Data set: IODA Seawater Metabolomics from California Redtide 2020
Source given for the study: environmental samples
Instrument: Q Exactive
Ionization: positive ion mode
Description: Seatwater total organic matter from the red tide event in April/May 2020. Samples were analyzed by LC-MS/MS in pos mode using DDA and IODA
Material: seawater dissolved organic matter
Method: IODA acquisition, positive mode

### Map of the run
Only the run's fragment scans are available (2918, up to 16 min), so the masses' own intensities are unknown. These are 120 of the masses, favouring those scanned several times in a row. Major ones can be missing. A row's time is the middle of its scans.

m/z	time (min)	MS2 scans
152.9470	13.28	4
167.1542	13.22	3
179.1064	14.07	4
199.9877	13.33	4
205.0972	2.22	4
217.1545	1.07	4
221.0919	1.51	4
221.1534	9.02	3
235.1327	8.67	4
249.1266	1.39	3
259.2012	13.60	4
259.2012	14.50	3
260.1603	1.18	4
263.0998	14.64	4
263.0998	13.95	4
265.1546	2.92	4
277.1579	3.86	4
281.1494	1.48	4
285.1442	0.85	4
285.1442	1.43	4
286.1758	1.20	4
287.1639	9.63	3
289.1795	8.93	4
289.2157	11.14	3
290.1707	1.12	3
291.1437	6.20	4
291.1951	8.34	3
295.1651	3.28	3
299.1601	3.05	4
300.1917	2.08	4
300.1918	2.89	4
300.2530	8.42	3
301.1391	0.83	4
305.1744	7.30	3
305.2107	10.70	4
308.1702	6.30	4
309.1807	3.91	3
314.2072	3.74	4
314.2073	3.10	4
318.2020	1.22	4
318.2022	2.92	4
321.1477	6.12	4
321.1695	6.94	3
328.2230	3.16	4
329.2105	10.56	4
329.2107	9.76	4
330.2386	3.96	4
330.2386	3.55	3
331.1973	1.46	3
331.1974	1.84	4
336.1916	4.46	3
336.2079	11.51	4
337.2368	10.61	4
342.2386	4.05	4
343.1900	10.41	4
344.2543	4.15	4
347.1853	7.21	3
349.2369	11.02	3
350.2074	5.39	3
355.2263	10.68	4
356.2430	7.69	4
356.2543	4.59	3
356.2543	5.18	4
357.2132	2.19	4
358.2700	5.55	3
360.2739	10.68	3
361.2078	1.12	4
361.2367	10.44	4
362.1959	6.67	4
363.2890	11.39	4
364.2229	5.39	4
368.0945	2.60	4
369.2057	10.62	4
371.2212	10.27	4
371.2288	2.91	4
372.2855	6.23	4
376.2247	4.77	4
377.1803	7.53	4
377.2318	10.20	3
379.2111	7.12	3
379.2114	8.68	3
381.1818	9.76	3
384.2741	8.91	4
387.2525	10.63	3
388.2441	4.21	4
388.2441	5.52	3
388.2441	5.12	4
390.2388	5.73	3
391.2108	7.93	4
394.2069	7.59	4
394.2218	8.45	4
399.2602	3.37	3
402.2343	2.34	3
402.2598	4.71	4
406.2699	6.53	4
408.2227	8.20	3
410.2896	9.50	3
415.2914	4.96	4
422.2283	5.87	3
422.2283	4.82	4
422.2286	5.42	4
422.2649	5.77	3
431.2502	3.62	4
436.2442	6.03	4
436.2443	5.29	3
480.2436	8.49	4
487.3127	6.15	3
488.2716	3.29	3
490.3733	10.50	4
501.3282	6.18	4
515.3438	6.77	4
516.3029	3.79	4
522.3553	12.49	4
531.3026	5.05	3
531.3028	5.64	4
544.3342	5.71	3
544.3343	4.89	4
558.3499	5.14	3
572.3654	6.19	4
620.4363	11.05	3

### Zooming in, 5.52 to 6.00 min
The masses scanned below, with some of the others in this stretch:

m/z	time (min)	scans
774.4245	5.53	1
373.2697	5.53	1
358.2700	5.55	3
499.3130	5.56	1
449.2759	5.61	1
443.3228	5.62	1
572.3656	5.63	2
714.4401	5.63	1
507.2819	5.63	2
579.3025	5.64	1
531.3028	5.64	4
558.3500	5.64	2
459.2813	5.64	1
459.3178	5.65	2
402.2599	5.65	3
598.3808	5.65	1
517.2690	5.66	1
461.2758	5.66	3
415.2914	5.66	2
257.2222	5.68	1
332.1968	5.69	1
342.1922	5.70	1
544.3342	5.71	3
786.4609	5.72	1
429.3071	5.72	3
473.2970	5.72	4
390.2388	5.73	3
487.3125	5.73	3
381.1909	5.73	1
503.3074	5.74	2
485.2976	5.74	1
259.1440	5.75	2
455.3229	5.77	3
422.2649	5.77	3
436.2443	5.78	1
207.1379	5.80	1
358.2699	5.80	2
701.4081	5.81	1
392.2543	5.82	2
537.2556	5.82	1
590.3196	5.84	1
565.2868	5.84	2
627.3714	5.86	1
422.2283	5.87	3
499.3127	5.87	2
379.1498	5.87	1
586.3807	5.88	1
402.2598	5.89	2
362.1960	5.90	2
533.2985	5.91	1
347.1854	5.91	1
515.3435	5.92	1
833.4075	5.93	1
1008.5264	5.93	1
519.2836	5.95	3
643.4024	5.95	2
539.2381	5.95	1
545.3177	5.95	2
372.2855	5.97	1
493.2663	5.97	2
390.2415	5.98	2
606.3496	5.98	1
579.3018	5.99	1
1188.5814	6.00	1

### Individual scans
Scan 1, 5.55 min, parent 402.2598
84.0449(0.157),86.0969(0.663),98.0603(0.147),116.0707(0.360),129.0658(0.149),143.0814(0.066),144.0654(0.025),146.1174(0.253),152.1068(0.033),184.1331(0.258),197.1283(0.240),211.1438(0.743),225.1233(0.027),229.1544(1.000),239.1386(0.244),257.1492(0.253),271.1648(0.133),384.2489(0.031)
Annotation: Likely formula C19H35N3O6 ([M+H]+, ion C19H36N3O6+). Class: Polypeptides.
Annotated peaks:
  271.1648 C13H23N2O4+
  257.1492 C12H21N2O4+
  239.1386 C12H19N2O3+
  229.1544 C11H21N2O3+
  211.1438 C11H19N2O2+
  197.1283 C10H17N2O2+
  184.1331 C10H18NO2+
  146.1174 C7H16NO2+
  143.0814 C6H11N2O2+
  129.0658 C5H9N2O2+
  116.0707 C5H10NO2+
  98.0603 C5H8NO+
  86.0969 C5H12N+
  84.0449 C4H6NO+

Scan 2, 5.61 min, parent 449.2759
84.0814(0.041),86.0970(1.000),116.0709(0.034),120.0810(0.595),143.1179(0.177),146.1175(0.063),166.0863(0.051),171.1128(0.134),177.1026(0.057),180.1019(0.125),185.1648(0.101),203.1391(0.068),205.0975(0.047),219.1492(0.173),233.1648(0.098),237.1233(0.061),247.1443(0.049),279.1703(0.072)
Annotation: Likely formula C23H36N4O5 ([M+H]+, ion C23H37N4O5+).
Annotated peaks:
  279.1703 C15H23N2O3+
  247.1443 C14H19N2O2+
  237.1233 C12H17N2O3+
  233.1648 C14H21N2O+
  219.1492 C13H19N2O+
  205.0975 C11H13N2O2+
  203.1391 C9H19N2O3+
  185.1648 C10H21N2O+
  180.1019 C10H14NO2+
  177.1026 C10H13N2O+
  171.1128 C8H15N2O2+
  166.0863 C9H12NO2+
  146.1175 C7H16NO2+
  143.1179 C7H15N2O+
  120.0810 C8H10N+
  86.0970 C5H12N+
  84.0814 C5H10N+

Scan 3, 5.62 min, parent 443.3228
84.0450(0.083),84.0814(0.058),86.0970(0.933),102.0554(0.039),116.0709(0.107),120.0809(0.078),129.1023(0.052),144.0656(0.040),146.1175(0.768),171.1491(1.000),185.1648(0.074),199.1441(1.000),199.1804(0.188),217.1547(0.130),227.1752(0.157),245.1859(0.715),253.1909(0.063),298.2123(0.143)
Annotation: Likely formula C22H42N4O5 ([M+H]+, ion C22H43N4O5+). Class: Polypeptides.
Annotated peaks:
  298.2123 C15H28N3O3+
  253.1909 C14H25N2O2+
  245.1859 C12H25N2O3+
  227.1752 C12H23N2O2+
  217.1547 C10H21N2O3+
  199.1804 C11H23N2O+
  199.1441 C10H19N2O2+
  185.1648 C10H21N2O+
  171.1491 C9H19N2O+
  146.1175 C7H16NO2+
  129.1023 C6H13N2O+
  120.0809 C8H10N+
  116.0709 C5H10NO2+
  86.0970 C5H12N+
  84.0814 C5H10N+
  84.0450 C4H6NO+

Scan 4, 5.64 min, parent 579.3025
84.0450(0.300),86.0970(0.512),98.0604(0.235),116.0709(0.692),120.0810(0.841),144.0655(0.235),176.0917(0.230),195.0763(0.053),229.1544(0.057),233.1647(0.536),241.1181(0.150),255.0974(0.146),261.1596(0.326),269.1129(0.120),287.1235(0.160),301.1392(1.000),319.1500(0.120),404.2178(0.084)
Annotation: Likely formula C28H42N4O9 ([M+H]+, ion C28H43N4O9+).
Annotated peaks:
  404.2178 C21H30N3O5+
  319.1500 C13H23N2O7+
  301.1392 C13H21N2O6+
  287.1235 C12H19N2O6+
  269.1129 C12H17N2O5+
  261.1596 C15H21N2O2+
  255.0974 C11H15N2O5+
  241.1181 C11H17N2O4+
  233.1647 C14H21N2O+
  229.1544 C11H21N2O3+
  195.0763 C9H11N2O3+
  176.0917 C7H14NO4+
  144.0655 C6H10NO3+
  120.0810 C8H10N+
  116.0709 C5H10NO2+
  98.0604 C5H8NO+
  86.0970 C5H12N+
  84.0450 C4H6NO+

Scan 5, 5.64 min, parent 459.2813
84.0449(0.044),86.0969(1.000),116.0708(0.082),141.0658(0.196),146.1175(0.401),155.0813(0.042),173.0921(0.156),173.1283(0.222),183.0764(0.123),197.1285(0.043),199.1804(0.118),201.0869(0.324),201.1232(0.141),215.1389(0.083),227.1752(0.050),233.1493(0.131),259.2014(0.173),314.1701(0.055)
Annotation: Likely formula C21H38N4O7 ([M+H]+, ion C21H39N4O7+).
Annotated peaks:
  259.2014 C13H27N2O3+
  233.1493 C10H21N2O4+
  227.1752 C12H23N2O2+
  215.1389 C10H19N2O3+
  201.1232 C9H17N2O3+
  201.0869 C8H13N2O4+
  199.1804 C11H23N2O+
  197.1285 C10H17N2O2+
  183.0764 C8H11N2O3+
  173.1283 C8H17N2O2+
  173.0921 C7H13N2O3+
  155.0813 C7H11N2O2+
  146.1175 C7H16NO2+
  141.0658 C6H9N2O2+
  116.0708 C5H10NO2+
  86.0969 C5H12N+
  84.0449 C4H6NO+

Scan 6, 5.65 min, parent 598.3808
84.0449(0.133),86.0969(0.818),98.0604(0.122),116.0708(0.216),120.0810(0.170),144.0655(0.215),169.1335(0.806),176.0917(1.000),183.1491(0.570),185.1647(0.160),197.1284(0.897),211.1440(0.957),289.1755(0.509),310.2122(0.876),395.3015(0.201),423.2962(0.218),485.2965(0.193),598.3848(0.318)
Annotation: Likely formula C29H51N5O8 ([M+H]+, ion C29H52N5O8+).
Annotated peaks:
  598.3848 C29H52N5O8+ (precursor)
  485.2965 C23H41N4O7+
  395.3015 C21H39N4O3+
  310.2122 C16H28N3O3+
  289.1755 C13H25N2O5+
  211.1440 C11H19N2O2+
  197.1284 C10H17N2O2+
  185.1647 C10H21N2O+
  183.1491 C10H19N2O+
  176.0917 C7H14NO4+
  169.1335 C9H17N2O+
  144.0655 C6H10NO3+
  120.0810 C8H10N+
  116.0708 C5H10NO2+
  98.0604 C5H8NO+
  86.0969 C5H12N+
  84.0449 C4H6NO+

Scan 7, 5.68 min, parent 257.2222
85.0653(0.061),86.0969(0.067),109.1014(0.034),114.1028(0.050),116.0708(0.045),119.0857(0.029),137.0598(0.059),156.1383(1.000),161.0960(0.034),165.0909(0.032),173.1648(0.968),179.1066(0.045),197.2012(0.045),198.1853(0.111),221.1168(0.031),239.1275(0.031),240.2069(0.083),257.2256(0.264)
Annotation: Likely formula C14H28N2O2 ([M+H]+, ion C14H29N2O2+).
Annotated peaks:
  257.2256 C14H29N2O2+ (precursor)
  198.1853 C12H24NO+ (C2H5NO lost)
  197.2012 C12H25N2+ (C2H4O2 lost)
  173.1648 C9H21N2O+ (C5H8O lost)
  156.1383 C9H18NO+
  137.0598 C8H9O2+
  116.0708 C5H10NO2+
  86.0969 C5H12N+
  85.0653 C5H9O+
Possible structures for C14H28N2O2 [M+H]+ (probability):
  10% 3-methyl-N-[4-(3-methylbutanoylamino)butyl]butanamide, CC(C)CC(=O)NCCCCNC(=O)CC(C)C
  90% something else

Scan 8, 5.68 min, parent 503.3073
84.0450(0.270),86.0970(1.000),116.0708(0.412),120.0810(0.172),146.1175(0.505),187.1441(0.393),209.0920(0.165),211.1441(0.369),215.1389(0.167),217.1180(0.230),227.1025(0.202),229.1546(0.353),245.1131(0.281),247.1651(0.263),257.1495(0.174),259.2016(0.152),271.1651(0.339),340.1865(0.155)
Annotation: Likely formula C23H42N4O8 ([M+H]+, ion C23H43N4O8+).
Annotated peaks:
  340.1865 C16H26N3O5+
  271.1651 C13H23N2O4+
  259.2016 C13H27N2O3+
  257.1495 C12H21N2O4+
  247.1651 C11H23N2O4+
  245.1131 C10H17N2O5+
  229.1546 C11H21N2O3+
  227.1025 C10H15N2O4+
  217.1180 C9H17N2O4+
  215.1389 C10H19N2O3+
  211.1441 C11H19N2O2+
  209.0920 C10H13N2O3+
  187.1441 C9H19N2O2+
  146.1175 C7H16NO2+
  120.0810 C8H10N+
  116.0708 C5H10NO2+
  86.0970 C5H12N+
  84.0450 C4H6NO+

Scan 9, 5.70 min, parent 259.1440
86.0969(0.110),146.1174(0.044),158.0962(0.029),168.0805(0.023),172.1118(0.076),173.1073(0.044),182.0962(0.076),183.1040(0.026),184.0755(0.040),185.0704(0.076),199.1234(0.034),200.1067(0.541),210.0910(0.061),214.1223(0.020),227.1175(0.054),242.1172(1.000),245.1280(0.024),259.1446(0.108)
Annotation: Likely formula C15H18N2O2 ([M+H]+, ion C15H19N2O2+).
Annotated peaks:
  259.1446 C15H19N2O2+ (precursor)
  242.1172 C15H16NO2+ (NH3 lost)
  227.1175 C14H15N2O+ (CH4O lost)
  210.0910 C14H12NO+
  200.1067 C13H14NO+ (C2H5NO lost)
  185.0704 C11H9N2O+ (C4H10O lost)
  182.0962 C13H12N+ (C2H7NO2 lost)
  173.1073 C11H13N2+ (C4H6O2 lost)
  172.1118 C12H14N+ (C3H5NO2 lost)
  86.0969 C5H12N+

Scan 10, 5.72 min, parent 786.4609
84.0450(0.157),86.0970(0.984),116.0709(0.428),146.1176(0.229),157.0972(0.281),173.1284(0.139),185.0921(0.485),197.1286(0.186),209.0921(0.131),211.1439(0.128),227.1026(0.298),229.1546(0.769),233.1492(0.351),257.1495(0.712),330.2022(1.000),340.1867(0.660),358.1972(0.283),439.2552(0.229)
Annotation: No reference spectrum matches. No confident formula. By mass alone: 173.1284 C8H17N2O2+, 157.0972 C7H13N2O2+, 146.1176 C7H16NO2+, 116.0709 C5H10NO2+, 86.0970 C5H12N+, 84.0450 C4H6NO+. Possible markers: 86.0970 (leucine or isoleucine immonium), 84.0450 (glutamate or glutamine fragment).

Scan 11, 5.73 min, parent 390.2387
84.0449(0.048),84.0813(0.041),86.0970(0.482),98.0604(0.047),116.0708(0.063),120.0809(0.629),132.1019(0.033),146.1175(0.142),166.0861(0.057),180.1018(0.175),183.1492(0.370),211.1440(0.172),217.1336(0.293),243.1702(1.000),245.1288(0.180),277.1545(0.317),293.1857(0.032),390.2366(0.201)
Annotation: Likely formula C21H31N3O4 ([M+H]+, ion C21H32N3O4+).
Annotated peaks:
  390.2366 C21H32N3O4+ (precursor)
  277.1545 C15H21N2O3+
  245.1288 C14H17N2O2+
  243.1702 C12H23N2O3+
  217.1336 C13H17N2O+
  211.1440 C11H19N2O2+
  183.1492 C10H19N2O+
  180.1018 C10H14NO2+
  166.0861 C9H12NO2+
  146.1175 C7H16NO2+
  120.0809 C8H10N+
  116.0708 C5H10NO2+
  98.0604 C5H8NO+
  86.0970 C5H12N+
  84.0813 C5H10N+
  84.0449 C4H6NO+

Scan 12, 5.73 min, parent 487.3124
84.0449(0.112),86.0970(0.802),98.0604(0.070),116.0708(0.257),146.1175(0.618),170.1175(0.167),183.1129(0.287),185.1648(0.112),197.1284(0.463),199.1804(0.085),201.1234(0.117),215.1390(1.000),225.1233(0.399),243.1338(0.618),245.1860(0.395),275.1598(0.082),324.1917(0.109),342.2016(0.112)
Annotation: Likely formula C23H42N4O7 ([M+H]+, ion C23H43N4O7+).
Annotated peaks:
  342.2016 C16H28N3O5+
  324.1917 C16H26N3O4+
  275.1598 C12H23N2O5+
  245.1860 C12H25N2O3+
  243.1338 C11H19N2O4+
  225.1233 C11H17N2O3+
  215.1390 C10H19N2O3+
  201.1234 C9H17N2O3+
  199.1804 C11H23N2O+
  197.1284 C10H17N2O2+
  185.1648 C10H21N2O+
  183.1129 C9H15N2O2+
  170.1175 C9H16NO2+
  146.1175 C7H16NO2+
  116.0708 C5H10NO2+
  98.0604 C5H8NO+
  86.0970 C5H12N+
  84.0449 C4H6NO+

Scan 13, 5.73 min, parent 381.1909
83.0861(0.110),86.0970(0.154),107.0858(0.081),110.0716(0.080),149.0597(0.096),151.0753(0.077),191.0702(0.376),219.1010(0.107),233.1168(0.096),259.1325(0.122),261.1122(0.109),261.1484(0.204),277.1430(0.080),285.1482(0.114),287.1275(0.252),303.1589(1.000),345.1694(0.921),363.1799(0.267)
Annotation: Ion C20H29O7+; neutral C20H28O7, RDBE 7; structure open.
Annotated peaks:
  363.1799 C20H27O6+ (H2O lost)
  345.1694 C20H25O5+ (2 H2O lost)
  303.1589 C18H23O4+ (C2H6O3 lost)
  287.1275 C17H19O4+
  285.1482 C18H21O3+
  277.1430 C16H21O4+
  261.1484 C16H21O3+
  261.1122 C15H17O4+
  259.1325 C16H19O3+
  233.1168 C14H17O3+
  219.1010 C13H15O3+
  191.0702 C11H11O3+
  151.0753 C9H11O2+
  149.0597 C9H9O2+
  107.0858 C8H11+
  83.0861 C6H11+

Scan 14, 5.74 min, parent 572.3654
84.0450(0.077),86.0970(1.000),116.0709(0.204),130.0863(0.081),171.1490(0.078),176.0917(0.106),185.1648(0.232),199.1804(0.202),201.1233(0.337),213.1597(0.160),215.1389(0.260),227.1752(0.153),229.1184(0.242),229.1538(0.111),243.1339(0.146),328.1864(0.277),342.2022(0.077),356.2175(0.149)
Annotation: Likely formula C27H49N5O8 ([M+H]+, ion C27H50N5O8+). Class: Carboxylic acids and derivatives.
Annotated peaks:
  356.2175 C17H30N3O5+
  342.2022 C16H28N3O5+
  328.1864 C15H26N3O5+
  243.1339 C11H19N2O4+
  229.1184 C10H17N2O4+
  227.1752 C12H23N2O2+
  215.1389 C10H19N2O3+
  213.1597 C11H21N2O2+
  201.1233 C9H17N2O3+
  199.1804 C11H23N2O+
  185.1648 C10H21N2O+
  176.0917 C7H14NO4+
  171.1490 C9H19N2O+
  130.0863 C6H12NO2+
  116.0709 C5H10NO2+
  86.0970 C5H12N+
  84.0450 C4H6NO+

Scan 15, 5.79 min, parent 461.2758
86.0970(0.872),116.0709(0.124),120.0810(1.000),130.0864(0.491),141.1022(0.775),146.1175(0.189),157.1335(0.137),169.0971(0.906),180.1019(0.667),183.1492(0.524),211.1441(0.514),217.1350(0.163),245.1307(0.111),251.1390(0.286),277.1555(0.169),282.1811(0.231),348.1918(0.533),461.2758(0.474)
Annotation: Likely formula C24H36N4O5 ([M+H]+, ion C24H37N4O5+). Class: Polypeptides.
Annotated peaks:
  461.2758 C24H37N4O5+ (precursor)
  348.1918 C18H26N3O4+
  282.1811 C14H24N3O3+
  277.1555 C15H21N2O3+
  251.1390 C13H19N2O3+
  211.1441 C11H19N2O2+
  183.1492 C10H19N2O+
  180.1019 C10H14NO2+
  169.0971 C8H13N2O2+
  157.1335 C8H17N2O+
  146.1175 C7H16NO2+
  141.1022 C7H13N2O+
  130.0864 C6H12NO2+
  120.0810 C8H10N+
  116.0709 C5H10NO2+
  86.0970 C5H12N+
Possible structures for C24H36N4O5 [M+H]+ (probability):
  10% COC(=O)C(Cc1ccccc1)NC(=O)C(C)NC(=O)C1CCCN1C(=O)C(N)CC(C)C (in silico)
  5% CCC(C)C(N)C(=O)N1CCCC1C(=O)NC(C)C(=O)NC(Cc1ccccc1)C(=O)OC (in silico)
  85% something else

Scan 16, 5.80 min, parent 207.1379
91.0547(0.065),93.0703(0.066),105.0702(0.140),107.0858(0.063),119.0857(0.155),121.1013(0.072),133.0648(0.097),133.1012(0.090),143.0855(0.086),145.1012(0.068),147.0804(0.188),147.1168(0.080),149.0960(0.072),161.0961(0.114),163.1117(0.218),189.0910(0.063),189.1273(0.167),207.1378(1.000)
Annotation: Composition C13H19O2+; not identified further.
Annotated peaks:
  207.1378 C13H19O2+ (precursor)
  189.1273 C13H17O+ (H2O lost)
  163.1117 C11H15O+ (C2H4O lost)
  161.0961 C11H13O+ (C2H6O lost)
  149.0960 C10H13O+ (C3H6O lost)
  147.1168 C11H15+ (C2H4O2 lost)
  147.0804 C10H11O+ (C3H8O lost)
  145.1012 C11H13+ (C2H6O2 lost)
  143.0855 C11H11+
  133.1012 C10H13+ (C3H6O2 lost)
  133.0648 C9H9O+ (C4H10O lost)
  121.1013 C9H13+ (C4H6O2 lost)
  119.0857 C9H11+ (C4H8O2 lost)
  107.0858 C8H11+
  105.0702 C8H9+
  93.0703 C7H9+
  91.0547 C7H7+

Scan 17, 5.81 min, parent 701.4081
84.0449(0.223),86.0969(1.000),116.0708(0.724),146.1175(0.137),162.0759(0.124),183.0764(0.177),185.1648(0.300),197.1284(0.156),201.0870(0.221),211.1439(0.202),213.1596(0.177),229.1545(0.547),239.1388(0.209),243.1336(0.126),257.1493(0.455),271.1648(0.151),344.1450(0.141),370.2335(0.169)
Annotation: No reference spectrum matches. No confident formula. By mass alone: 146.1175 C7H16NO2+, 116.0708 C5H10NO2+, 86.0969 C5H12N+, 84.0449 C4H6NO+. Possible markers: 86.0969 (leucine or isoleucine immonium), 84.0449 (glutamate or glutamine fragment).

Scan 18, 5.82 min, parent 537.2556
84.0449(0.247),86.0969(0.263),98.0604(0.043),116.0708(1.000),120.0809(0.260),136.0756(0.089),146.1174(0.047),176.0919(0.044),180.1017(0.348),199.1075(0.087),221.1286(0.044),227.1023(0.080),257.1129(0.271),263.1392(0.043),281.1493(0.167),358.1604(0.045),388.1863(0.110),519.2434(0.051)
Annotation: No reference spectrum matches. Candidate ion formulas, none certain: C25H37N4O9+ 0.19. By mass alone: 136.0756 C8H10NO+, 120.0809 C8H10N+, 116.0708 C5H10NO2+, 86.0969 C5H12N+, 84.0449 C4H6NO+. Possible markers: 120.0809 (phenylalanine immonium), 86.0969 (leucine or isoleucine immonium), 84.0449 (glutamate or glutamine fragment).

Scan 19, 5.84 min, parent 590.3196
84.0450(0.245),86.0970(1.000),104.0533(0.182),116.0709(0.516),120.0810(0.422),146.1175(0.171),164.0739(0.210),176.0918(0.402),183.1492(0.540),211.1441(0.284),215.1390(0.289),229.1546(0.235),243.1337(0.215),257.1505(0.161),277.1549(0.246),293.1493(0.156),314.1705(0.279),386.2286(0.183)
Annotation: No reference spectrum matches. No confident formula. By mass alone: 146.1175 C7H16NO2+, 120.0810 C8H10N+, 116.0709 C5H10NO2+, 86.0970 C5H12N+, 84.0450 C4H6NO+. Possible markers: 120.0810 (phenylalanine immonium), 86.0970 (leucine or isoleucine immonium), 84.0450 (glutamate or glutamine fragment).

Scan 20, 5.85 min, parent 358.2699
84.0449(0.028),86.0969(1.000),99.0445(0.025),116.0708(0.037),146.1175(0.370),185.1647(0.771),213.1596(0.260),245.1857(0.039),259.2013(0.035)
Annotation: Likely formula C18H35N3O4 ([M+H]+, ion C18H36N3O4+). Class: Polypeptides.
Annotated peaks:
  213.1596 C11H21N2O2+
  185.1647 C10H21N2O+
  146.1175 C7H16NO2+
  86.0969 C5H12N+

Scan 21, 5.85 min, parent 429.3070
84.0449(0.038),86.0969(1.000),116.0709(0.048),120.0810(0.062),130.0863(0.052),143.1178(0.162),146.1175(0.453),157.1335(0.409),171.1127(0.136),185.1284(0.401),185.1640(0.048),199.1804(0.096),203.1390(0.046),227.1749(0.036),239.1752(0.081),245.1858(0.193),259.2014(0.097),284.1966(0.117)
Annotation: Likely formula C21H40N4O5 ([M+H]+, ion C21H41N4O5+).
Annotated peaks:
  284.1966 C14H26N3O3+
  259.2014 C13H27N2O3+
  245.1858 C12H25N2O3+
  239.1752 C13H23N2O2+
  203.1390 C9H19N2O3+
  199.1804 C11H23N2O+
  185.1284 C9H17N2O2+
  171.1127 C8H15N2O2+
  157.1335 C8H17N2O+
  146.1175 C7H16NO2+
  143.1178 C7H15N2O+
  130.0863 C6H12NO2+
  120.0810 C8H10N+
  116.0709 C5H10NO2+
  86.0969 C5H12N+

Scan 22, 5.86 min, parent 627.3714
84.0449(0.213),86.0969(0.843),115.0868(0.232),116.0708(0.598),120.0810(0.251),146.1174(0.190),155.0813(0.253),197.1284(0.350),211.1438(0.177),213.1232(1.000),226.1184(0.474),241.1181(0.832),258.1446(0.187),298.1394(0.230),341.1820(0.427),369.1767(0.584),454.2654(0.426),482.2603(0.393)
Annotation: Tentative composition C29H51N6O9+. The call may need more than this one scan.
Annotated peaks:
  482.2603 C22H36N5O7+
  454.2654 C21H36N5O6+
  369.1767 C16H25N4O6+
  298.1394 C13H20N3O5+
  258.1446 C11H20N3O4+
  241.1181 C11H17N2O4+
  226.1184 C10H16N3O3+
  213.1232 C10H17N2O3+
  211.1438 C11H19N2O2+
  197.1284 C10H17N2O2+
  155.0813 C7H11N2O2+
  146.1174 C7H16NO2+
  120.0810 C8H10N+
  116.0708 C5H10NO2+
  115.0868 C5H11N2O+
  86.0969 C5H12N+
  84.0449 C4H6NO+
Possible structures for C29H50N6O9 [M+H]+ (probability):
  16% CCC(C)C(NC(=O)C1CCCN1C(=O)C(N)C(C)C)C(=O)NC(C(=O)N1CCCC1C(=O)NC(C(=O)O)C(C)O)C(C)O
  84% something else

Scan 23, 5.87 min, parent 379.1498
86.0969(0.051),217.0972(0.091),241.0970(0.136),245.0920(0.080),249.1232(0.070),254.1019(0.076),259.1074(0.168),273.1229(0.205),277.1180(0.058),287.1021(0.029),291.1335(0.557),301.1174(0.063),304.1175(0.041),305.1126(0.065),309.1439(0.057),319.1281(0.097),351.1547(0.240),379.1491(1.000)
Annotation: Tentative composition C18H23N2O7+.
Annotated peaks:
  379.1491 C18H23N2O7+ (precursor)
  351.1547 C17H23N2O6+ (CO lost)
  319.1281 C16H19N2O5+ (C2H4O2 lost)
  309.1439 C15H21N2O5+ (C3H2O2 lost)
  305.1126 C15H17N2O5+ (C3H6O2 lost)
  304.1175 C16H18NO5+ (C2H5NO2 lost)
  291.1335 C15H19N2O4+ (C3H4O3 lost)
  287.1021 C15H15N2O4+ (C3H8O3 lost)
  277.1180 C14H17N2O4+
  273.1229 C15H17N2O3+
  259.1074 C14H15N2O3+
  254.1019 C12H16NO5+
  249.1232 C13H17N2O3+
  245.0920 C13H13N2O3+
  241.0970 C14H13N2O2+
  217.0972 C12H13N2O2+
  86.0969 C5H12N+

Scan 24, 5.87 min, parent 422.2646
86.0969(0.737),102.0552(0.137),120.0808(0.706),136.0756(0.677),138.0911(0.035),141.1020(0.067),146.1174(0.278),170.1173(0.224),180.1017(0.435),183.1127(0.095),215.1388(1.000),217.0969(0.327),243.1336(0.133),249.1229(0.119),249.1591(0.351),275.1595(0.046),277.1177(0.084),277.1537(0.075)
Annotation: Likely formula C22H35N3O5 ([M+H]+, ion C22H36N3O5+).
Annotated peaks:
  277.1177 C14H17N2O4+
  275.1595 C12H23N2O5+
  249.1591 C14H21N2O2+
  249.1229 C13H17N2O3+
  243.1336 C11H19N2O4+
  217.0969 C12H13N2O2+
  215.1388 C10H19N2O3+
  183.1127 C9H15N2O2+
  180.1017 C10H14NO2+
  170.1173 C9H16NO2+
  146.1174 C7H16NO2+
  141.1020 C7H13N2O+
  136.0756 C8H10NO+
  120.0808 C8H10N+
  102.0552 C4H8NO2+
  86.0969 C5H12N+

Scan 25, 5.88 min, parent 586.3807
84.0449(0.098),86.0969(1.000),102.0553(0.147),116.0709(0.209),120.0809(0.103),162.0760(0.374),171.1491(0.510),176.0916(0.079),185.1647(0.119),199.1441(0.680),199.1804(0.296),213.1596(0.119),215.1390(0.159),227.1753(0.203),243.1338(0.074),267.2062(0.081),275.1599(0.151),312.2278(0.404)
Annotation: Likely formula C28H51N5O8 ([M+H]+, ion C28H52N5O8+). Class: Carboxylic acids and derivatives.
Annotated peaks:
  312.2278 C16H30N3O3+
  275.1599 C12H23N2O5+
  267.2062 C15H27N2O2+
  243.1338 C11H19N2O4+
  227.1753 C12H23N2O2+
  215.1390 C10H19N2O3+
  213.1596 C11H21N2O2+
  199.1804 C11H23N2O+
  199.1441 C10H19N2O2+
  185.1647 C10H21N2O+
  176.0916 C7H14NO4+
  171.1491 C9H19N2O+
  162.0760 C6H12NO4+
  120.0809 C8H10N+
  116.0709 C5H10NO2+
  102.0553 C4H8NO2+
  86.0969 C5H12N+
  84.0449 C4H6NO+

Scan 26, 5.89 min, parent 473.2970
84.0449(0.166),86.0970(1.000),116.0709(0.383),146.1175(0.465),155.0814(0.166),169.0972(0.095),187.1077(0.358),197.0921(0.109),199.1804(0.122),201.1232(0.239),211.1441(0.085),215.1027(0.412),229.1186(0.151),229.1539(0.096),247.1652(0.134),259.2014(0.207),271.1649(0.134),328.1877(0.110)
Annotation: Likely formula C22H40N4O7 ([M+H]+, ion C22H41N4O7+). Class: Polypeptides.
Annotated peaks:
  328.1877 C15H26N3O5+
  271.1649 C13H23N2O4+
  259.2014 C13H27N2O3+
  247.1652 C11H23N2O4+
  229.1539 C11H21N2O3+
  229.1186 C10H17N2O4+
  215.1027 C9H15N2O4+
  211.1441 C11H19N2O2+
  201.1232 C9H17N2O3+
  199.1804 C11H23N2O+
  197.0921 C9H13N2O3+
  187.1077 C8H15N2O3+
  169.0972 C8H13N2O2+
  155.0814 C7H11N2O2+
  146.1175 C7H16NO2+
  116.0709 C5H10NO2+
  86.0970 C5H12N+
  84.0449 C4H6NO+

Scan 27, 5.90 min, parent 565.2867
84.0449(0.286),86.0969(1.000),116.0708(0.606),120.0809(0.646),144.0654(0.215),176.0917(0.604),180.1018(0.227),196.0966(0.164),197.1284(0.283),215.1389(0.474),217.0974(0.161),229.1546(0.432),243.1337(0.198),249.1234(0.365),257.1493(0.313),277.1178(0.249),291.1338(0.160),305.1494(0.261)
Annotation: Likely formula C27H40N4O9 ([M+H]+, ion C27H41N4O9+).
Annotated peaks:
  305.1494 C16H21N2O4+
  291.1338 C15H19N2O4+
  277.1178 C14H17N2O4+
  257.1493 C12H21N2O4+
  249.1234 C13H17N2O3+
  243.1337 C11H19N2O4+
  229.1546 C11H21N2O3+
  217.0974 C12H13N2O2+
  215.1389 C10H19N2O3+
  197.1284 C10H17N2O2+
  196.0966 C10H14NO3+
  180.1018 C10H14NO2+
  176.0917 C7H14NO4+
  144.0654 C6H10NO3+
  120.0809 C8H10N+
  116.0708 C5H10NO2+
  86.0969 C5H12N+
  84.0449 C4H6NO+

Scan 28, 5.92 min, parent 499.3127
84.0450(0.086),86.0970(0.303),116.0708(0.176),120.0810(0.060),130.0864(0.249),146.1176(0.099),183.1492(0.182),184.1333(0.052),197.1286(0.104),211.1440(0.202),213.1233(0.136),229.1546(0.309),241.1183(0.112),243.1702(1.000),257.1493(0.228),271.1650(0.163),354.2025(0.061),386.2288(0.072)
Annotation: Tentative composition C24H43N4O7+.
Annotated peaks:
  386.2288 C18H32N3O6+
  354.2025 C17H28N3O5+
  271.1650 C13H23N2O4+
  257.1493 C12H21N2O4+
  243.1702 C12H23N2O3+
  241.1183 C11H17N2O4+
  229.1546 C11H21N2O3+
  213.1233 C10H17N2O3+
  211.1440 C11H19N2O2+
  197.1286 C10H17N2O2+
  184.1333 C10H18NO2+
  183.1492 C10H19N2O+
  146.1176 C7H16NO2+
  130.0864 C6H12NO2+
  120.0810 C8H10N+
  116.0708 C5H10NO2+
  86.0970 C5H12N+
  84.0450 C4H6NO+

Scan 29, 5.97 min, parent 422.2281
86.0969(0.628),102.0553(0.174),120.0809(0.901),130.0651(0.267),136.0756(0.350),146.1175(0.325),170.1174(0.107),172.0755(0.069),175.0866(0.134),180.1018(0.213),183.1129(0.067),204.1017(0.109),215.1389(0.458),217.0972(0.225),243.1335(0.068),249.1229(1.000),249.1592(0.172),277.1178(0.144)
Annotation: Likely formula C21H31N3O6 ([M+H]+, ion C21H32N3O6+). Class: Polypeptides.
Annotated peaks:
  277.1178 C14H17N2O4+
  249.1592 C14H21N2O2+
  249.1229 C13H17N2O3+
  243.1335 C11H19N2O4+
  217.0972 C12H13N2O2+
  215.1389 C10H19N2O3+
  204.1017 C12H14NO2+
  183.1129 C9H15N2O2+
  180.1018 C10H14NO2+
  175.0866 C10H11N2O+
  172.0755 C11H10NO+
  170.1174 C9H16NO2+
  146.1175 C7H16NO2+
  136.0756 C8H10NO+
  130.0651 C9H8N+
  120.0809 C8H10N+
  102.0553 C4H8NO2+
  86.0969 C5H12N+

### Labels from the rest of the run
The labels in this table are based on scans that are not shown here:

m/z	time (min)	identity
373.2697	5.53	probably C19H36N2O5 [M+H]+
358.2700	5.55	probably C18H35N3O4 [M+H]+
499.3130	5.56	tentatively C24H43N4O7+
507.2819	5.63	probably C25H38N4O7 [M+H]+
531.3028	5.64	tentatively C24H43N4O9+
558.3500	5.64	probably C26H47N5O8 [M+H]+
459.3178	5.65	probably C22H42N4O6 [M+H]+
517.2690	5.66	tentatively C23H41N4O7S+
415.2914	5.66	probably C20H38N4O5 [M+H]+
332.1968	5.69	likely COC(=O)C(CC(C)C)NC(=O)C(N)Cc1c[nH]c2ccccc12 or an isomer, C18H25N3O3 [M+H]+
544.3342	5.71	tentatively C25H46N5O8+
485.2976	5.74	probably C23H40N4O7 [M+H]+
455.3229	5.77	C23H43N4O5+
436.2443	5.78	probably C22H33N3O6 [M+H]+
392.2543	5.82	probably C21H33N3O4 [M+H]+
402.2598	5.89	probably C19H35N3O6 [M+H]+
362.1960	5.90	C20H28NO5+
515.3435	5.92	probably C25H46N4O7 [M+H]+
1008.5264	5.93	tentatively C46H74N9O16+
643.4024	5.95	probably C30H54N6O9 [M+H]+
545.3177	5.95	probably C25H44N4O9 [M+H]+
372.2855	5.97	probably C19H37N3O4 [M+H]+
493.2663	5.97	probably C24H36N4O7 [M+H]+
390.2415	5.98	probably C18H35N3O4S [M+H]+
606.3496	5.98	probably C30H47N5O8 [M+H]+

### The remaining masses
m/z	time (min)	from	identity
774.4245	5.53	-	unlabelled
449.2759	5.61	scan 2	probably C23H36N4O5 [M+H]+
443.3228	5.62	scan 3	probably C22H42N4O5 [M+H]+
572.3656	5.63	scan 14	probably C27H49N5O8 [M+H]+
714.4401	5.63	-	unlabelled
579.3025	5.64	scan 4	probably C28H42N4O9 [M+H]+
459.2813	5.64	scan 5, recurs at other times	probably C21H38N4O7 [M+H]+ (perhaps background, or a peak's tail)
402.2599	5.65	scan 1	probably C19H35N3O6 [M+H]+
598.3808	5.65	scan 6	probably C29H51N5O8 [M+H]+
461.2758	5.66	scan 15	probably C24H36N4O5 [M+H]+
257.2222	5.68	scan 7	probably C14H28N2O2 [M+H]+
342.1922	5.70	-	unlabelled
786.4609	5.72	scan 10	unlabelled
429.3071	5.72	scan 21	probably C21H40N4O5 [M+H]+
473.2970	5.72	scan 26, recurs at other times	probably C22H40N4O7 [M+H]+ (perhaps background, or a peak's tail)
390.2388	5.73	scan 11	probably C21H31N3O4 [M+H]+
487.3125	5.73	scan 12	probably C23H42N4O7 [M+H]+
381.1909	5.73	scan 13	C20H29O7+
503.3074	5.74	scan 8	probably C23H42N4O8 [M+H]+
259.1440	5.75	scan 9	probably C15H18N2O2 [M+H]+
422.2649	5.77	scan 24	probably C22H35N3O5 [M+H]+
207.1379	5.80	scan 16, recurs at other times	C13H19O2+ (perhaps background, or a peak's tail)
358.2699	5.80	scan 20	probably C18H35N3O4 [M+H]+
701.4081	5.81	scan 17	unlabelled
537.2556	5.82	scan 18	unlabelled
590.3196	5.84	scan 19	unlabelled
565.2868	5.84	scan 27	probably C27H40N4O9 [M+H]+
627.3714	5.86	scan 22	tentatively C29H51N6O9+
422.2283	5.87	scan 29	probably C21H31N3O6 [M+H]+
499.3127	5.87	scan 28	tentatively C24H43N4O7+
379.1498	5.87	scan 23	tentatively C18H23N2O7+
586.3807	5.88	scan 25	probably C28H51N5O8 [M+H]+
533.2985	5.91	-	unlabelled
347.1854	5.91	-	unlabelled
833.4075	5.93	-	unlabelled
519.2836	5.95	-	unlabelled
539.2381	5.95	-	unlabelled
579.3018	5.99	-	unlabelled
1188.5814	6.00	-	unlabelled